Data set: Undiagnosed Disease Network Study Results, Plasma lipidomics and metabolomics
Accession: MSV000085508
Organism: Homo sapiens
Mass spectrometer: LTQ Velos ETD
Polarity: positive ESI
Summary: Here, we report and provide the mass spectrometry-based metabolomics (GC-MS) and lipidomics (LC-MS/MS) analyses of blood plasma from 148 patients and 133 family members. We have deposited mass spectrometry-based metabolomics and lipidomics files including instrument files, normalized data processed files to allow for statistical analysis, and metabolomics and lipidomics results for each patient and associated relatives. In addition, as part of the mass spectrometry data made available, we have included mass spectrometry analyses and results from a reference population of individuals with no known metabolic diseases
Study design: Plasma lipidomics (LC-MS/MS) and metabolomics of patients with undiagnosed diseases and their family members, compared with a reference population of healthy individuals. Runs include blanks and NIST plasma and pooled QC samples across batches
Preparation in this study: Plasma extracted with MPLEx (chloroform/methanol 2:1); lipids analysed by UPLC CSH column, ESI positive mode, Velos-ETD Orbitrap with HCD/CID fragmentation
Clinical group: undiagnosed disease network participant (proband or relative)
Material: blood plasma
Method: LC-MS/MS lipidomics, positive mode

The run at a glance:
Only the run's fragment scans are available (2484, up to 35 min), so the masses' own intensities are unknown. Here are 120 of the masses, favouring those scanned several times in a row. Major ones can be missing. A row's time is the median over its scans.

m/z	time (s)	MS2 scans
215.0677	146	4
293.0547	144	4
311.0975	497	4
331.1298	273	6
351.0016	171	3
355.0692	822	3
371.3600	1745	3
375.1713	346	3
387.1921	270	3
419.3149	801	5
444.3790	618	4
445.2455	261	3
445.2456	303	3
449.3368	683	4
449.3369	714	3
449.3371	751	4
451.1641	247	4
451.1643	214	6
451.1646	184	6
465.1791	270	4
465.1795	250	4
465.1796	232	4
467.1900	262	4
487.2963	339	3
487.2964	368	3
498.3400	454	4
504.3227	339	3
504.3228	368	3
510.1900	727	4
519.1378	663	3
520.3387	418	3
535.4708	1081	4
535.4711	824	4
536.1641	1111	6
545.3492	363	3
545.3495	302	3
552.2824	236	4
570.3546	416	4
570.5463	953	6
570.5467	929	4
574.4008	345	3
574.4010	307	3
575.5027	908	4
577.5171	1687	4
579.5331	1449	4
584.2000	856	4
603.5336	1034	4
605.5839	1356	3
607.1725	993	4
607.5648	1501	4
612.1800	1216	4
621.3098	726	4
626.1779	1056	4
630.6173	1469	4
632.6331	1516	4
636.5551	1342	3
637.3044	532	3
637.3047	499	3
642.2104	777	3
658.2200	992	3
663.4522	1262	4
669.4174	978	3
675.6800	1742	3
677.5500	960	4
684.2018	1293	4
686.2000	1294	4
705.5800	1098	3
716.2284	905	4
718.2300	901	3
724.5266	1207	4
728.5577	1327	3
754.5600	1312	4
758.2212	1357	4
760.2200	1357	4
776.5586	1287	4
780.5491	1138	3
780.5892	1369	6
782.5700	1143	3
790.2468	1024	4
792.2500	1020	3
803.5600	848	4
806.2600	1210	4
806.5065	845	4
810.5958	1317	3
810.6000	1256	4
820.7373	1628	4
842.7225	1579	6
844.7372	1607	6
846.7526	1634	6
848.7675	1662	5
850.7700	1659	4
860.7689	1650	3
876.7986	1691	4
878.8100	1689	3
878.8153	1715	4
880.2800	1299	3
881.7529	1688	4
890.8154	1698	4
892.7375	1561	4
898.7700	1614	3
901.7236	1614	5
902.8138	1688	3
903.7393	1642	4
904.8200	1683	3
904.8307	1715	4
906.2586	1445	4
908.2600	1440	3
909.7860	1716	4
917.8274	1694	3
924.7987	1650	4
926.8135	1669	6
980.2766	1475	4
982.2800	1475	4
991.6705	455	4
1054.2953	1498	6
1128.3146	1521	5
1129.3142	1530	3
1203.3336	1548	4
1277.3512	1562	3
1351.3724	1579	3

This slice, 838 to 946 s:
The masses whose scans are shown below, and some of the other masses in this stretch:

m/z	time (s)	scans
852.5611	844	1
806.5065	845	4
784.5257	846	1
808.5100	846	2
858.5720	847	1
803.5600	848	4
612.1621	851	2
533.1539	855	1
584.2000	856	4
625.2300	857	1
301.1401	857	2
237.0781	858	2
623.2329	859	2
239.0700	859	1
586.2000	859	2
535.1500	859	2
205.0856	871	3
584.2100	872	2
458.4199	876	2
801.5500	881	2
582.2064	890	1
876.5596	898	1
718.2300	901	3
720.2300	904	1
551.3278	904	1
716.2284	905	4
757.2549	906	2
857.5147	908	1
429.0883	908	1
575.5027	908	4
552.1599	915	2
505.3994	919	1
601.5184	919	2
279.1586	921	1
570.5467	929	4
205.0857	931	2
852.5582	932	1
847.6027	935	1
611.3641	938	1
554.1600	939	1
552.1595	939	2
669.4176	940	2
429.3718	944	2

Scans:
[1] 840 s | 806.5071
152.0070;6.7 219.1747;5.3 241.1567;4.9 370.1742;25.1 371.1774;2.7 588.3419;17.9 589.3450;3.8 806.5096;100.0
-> Tentatively CC(C)Cc1cc(Cn2c(=O)n(Cc3cc(CC(C)C)c(O)c(C(C)(C)C)c3)c(=O)n(Cc3cc(CC(C)C)c(O)c(C(C)(C)C)c3)c2=O)cc(C(C)(C)C)c1O or a related isomer (C48H69N3O6, [M+Na]+). Estimated probability 0.51. Likely class: Benzene and substituted derivatives.
Peak assignments:
  806.5096 = precursor
  370.1742 = C18H25N3NaO4+
  241.1567 = C15H22NaO+
  219.1747 = C15H23O+
  152.0070 = C3H3N3NaO3+

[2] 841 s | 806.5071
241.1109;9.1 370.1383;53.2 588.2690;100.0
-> Tentative composition C48H69N3NaO6+. A better scan would help confirm this.

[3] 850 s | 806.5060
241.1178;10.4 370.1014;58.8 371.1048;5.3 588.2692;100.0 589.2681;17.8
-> Tentative composition C48H69N3NaO6+. A better scan would help confirm this. Some main peaks are unassigned, so the spectrum may be mixed.

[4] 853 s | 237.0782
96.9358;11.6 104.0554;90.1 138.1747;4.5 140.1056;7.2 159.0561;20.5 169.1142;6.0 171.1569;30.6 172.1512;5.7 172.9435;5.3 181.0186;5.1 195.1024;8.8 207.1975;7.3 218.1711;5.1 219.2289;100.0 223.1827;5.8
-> Tentative composition C12H14ClN2O+. A better scan would help confirm this. Some main peaks are unassigned, so the spectrum may be mixed.

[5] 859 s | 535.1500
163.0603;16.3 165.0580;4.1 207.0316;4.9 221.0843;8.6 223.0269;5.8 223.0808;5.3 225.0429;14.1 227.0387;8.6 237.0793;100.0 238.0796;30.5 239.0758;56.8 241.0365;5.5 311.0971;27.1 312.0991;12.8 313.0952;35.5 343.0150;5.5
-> Tentative formulas, best first: C28H24FN2O8+, score 0.09. Fragments with one fitting formula: 163.0603 C6H11O5+. Possible markers: 163.0603 (hexose oxonium).

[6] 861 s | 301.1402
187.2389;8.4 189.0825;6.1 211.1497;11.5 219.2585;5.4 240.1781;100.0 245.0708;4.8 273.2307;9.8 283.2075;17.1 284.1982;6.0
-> Ion formula C16H22NaO4+; adduct and structure open. Another ion of the same compound would help confirm this.

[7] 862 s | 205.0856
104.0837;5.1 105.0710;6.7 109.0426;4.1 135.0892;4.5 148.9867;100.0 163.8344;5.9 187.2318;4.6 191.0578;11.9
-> Tentative composition C12H13O3+. A better scan would help confirm this. Some main peaks are unassigned, so the spectrum may be mixed.

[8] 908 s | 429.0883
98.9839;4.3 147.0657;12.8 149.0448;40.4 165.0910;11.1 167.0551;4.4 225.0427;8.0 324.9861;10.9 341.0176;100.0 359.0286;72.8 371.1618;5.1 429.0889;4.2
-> Reads as siloxane background ion. Estimated probability 0.95.

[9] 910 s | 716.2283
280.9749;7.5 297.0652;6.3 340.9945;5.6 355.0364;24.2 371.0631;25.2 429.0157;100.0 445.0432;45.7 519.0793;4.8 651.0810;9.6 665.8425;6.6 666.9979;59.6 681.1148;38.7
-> Reads as siloxane background ion. A better scan would help confirm this. Estimated probability 0.93.

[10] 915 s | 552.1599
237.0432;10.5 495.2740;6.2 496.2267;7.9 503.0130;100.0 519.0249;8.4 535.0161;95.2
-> Reads as siloxane background ion. A better scan would help confirm this. Estimated probability 0.93.

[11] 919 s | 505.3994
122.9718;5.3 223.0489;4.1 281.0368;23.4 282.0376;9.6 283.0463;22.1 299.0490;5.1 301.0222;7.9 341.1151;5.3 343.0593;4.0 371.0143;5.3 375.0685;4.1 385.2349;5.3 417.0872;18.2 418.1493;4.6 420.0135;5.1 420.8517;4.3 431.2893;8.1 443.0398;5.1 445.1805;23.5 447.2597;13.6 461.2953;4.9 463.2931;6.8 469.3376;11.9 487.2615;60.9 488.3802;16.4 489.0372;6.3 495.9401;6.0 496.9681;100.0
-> Tentative composition C30H53N2O4+. A better scan would help confirm this. Some main peaks are unassigned, so the spectrum may be mixed.

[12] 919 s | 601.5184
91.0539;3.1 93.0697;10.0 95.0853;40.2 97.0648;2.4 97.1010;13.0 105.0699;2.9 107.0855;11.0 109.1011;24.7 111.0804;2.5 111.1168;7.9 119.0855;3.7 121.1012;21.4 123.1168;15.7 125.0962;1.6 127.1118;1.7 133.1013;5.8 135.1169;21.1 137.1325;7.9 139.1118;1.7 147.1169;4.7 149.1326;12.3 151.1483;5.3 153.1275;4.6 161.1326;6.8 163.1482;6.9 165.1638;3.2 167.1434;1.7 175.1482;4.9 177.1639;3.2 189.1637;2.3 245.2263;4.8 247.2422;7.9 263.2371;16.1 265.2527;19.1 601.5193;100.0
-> Likely formula C39H70O5 ([M+H-H2O]+, ion C39H69O4+). Estimated probability 0.84.
Peak assignments:
  601.5193 = precursor
  265.2527 = C18H33O+
  263.2371 = C18H31O+
  247.2422 = C18H31+
  245.2263 = C18H29+
  189.1637 = C14H21+
  177.1639 = C13H21+
  175.1482 = C13H19+
  167.1434 = C11H19O+
  165.1638 = C12H21+
  163.1482 = C12H19+
  161.1326 = C12H17+
  153.1275 = C10H17O+
  151.1483 = C11H19+
  149.1326 = C11H17+
  147.1169 = C11H15+
  139.1118 = C9H15O+
  137.1325 = C10H17+
  135.1169 = C10H15+
  133.1013 = C10H13+
  127.1118 = C8H15O+
  125.0962 = C8H13O+
  123.1168 = C9H15+
  121.1012 = C9H13+
  119.0855 = C9H11+
  111.1168 = C8H15+
  111.0804 = C7H11O+
  109.1011 = C8H13+
  107.0855 = C8H11+
  105.0699 = C8H9+
  97.1010 = C7H13+
  97.0648 = C6H9O+
  95.0853 = C7H11+
  93.0697 = C7H9+
  91.0539 = C7H7+

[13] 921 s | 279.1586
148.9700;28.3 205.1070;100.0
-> Ion formula C16H23O4+; adduct and structure open. A better scan would help confirm this. Some main peaks are unassigned, so the spectrum may be mixed.

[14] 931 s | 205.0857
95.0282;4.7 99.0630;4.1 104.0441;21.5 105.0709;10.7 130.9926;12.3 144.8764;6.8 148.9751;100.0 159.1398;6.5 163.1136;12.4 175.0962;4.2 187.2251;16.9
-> Tentative composition C12H13O3+. A better scan would help confirm this. Some main peaks are unassigned, so the spectrum may be mixed.

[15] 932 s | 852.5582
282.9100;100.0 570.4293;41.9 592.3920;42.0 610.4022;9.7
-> Tentative composition C43H83NO13P+. Another ion of the same compound would help confirm this.

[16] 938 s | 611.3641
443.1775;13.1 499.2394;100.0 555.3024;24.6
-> Tentative composition C40H52O3P+. Estimated probability 0.66.
Peak assignments:
  555.3024 = C36H44O3P+
  499.2394 = C32H36O3P+
  443.1775 = C28H28O3P+
Chance of each structure for C40H51O3P [M+H]+:
  0.10 CC(C)(C)c1ccc(OP(Oc2ccc(-c3ccccc3)cc2)Oc2ccc(C(C)(C)C)cc2C(C)(C)C)c(C(C)(C)C)c1 (in silico)
  0.90 other

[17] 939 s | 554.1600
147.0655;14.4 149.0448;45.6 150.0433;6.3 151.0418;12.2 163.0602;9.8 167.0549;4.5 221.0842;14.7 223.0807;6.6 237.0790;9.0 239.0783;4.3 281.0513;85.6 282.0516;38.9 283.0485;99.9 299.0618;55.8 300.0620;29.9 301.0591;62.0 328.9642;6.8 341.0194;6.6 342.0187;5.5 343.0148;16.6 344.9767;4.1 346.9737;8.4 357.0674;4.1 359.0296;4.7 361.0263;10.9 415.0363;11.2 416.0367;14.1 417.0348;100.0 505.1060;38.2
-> Fragments with one fitting formula: 163.0602 C6H11O5+, 147.0655 C6H11O4+.

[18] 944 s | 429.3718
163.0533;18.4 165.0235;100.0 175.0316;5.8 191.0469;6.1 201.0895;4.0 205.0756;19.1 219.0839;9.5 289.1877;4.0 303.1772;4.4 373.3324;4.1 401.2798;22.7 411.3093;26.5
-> Ion formula C29H49O2+; adduct and structure open. A better scan would help confirm this. Some main peaks are unassigned, so the spectrum may be mixed.

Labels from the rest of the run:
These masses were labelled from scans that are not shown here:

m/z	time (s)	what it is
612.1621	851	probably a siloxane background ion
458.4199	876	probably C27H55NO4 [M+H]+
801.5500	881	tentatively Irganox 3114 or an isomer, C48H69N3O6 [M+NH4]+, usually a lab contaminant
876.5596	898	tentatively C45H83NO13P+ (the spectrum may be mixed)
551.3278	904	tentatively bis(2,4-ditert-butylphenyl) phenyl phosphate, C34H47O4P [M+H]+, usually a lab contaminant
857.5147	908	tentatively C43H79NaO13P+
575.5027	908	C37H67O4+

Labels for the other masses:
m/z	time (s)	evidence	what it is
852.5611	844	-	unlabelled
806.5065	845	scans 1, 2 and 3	tentatively CC(C)Cc1cc(Cn2c(=O)n(Cc3cc(CC(C)C)c(O)c(C(C)(C)C)c3)c(=O)n(Cc3cc(CC(C)C)c(O)c(C(C)(C)C)c3)c2=O)cc(C(C)(C)C)c1O or an isomer, C48H69N3O6 [M+Na]+, usually a lab contaminant
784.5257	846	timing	probably [M+H]+ of the molecule that gives 806.5065 (C48H69N3O6), usually a lab contaminant
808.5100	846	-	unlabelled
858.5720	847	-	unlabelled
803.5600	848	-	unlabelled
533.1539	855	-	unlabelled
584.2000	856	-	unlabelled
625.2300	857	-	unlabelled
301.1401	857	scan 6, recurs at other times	probably C16H22NaO4+ (perhaps background, or a peak's tail)
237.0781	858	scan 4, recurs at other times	tentatively C12H14ClN2O+ (the spectrum may be mixed) (perhaps background, or a peak's tail)
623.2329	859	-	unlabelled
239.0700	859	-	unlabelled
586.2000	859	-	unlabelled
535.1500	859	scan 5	unlabelled
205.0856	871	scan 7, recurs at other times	tentatively C12H13O3+ (the spectrum may be mixed) (perhaps background, or a peak's tail)
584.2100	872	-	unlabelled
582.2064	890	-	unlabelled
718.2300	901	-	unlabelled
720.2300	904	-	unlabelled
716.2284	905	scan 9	probably a siloxane background ion
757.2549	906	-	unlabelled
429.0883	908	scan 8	probably a siloxane background ion
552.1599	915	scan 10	probably a siloxane background ion
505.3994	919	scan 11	tentatively C30H53N2O4+ (the spectrum may be mixed)
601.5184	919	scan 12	probably C39H70O5 [M+H-H2O]+
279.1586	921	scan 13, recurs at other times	probably C16H23O4+ (the spectrum may be mixed) (perhaps background, or a peak's tail)
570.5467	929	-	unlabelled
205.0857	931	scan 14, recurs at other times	tentatively C12H13O3+ (the spectrum may be mixed) (perhaps background, or a peak's tail)
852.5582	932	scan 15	tentatively C43H83NO13P+
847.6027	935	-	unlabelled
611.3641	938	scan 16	tentatively C40H52O3P+
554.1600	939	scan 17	unlabelled
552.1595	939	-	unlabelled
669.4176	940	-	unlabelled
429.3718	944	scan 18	probably C29H49O2+ (the spectrum may be mixed)

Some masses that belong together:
- At 845 s, 2 masses probably come from one molecule, tentatively CC(C)Cc1cc(Cn2c(=O)n(Cc3cc(CC(C)C)c(O)c(C(C)(C)C)c3)c(=O)n(Cc3cc(CC(C)C)c(O)c(C(C)(C)C)c3)c2=O)cc(C(C)(C)C)c1O or an isomer (C48H69N3O6), usually a lab contaminant: 806.5065 [M+Na]+ and 784.5257 [M+H]+.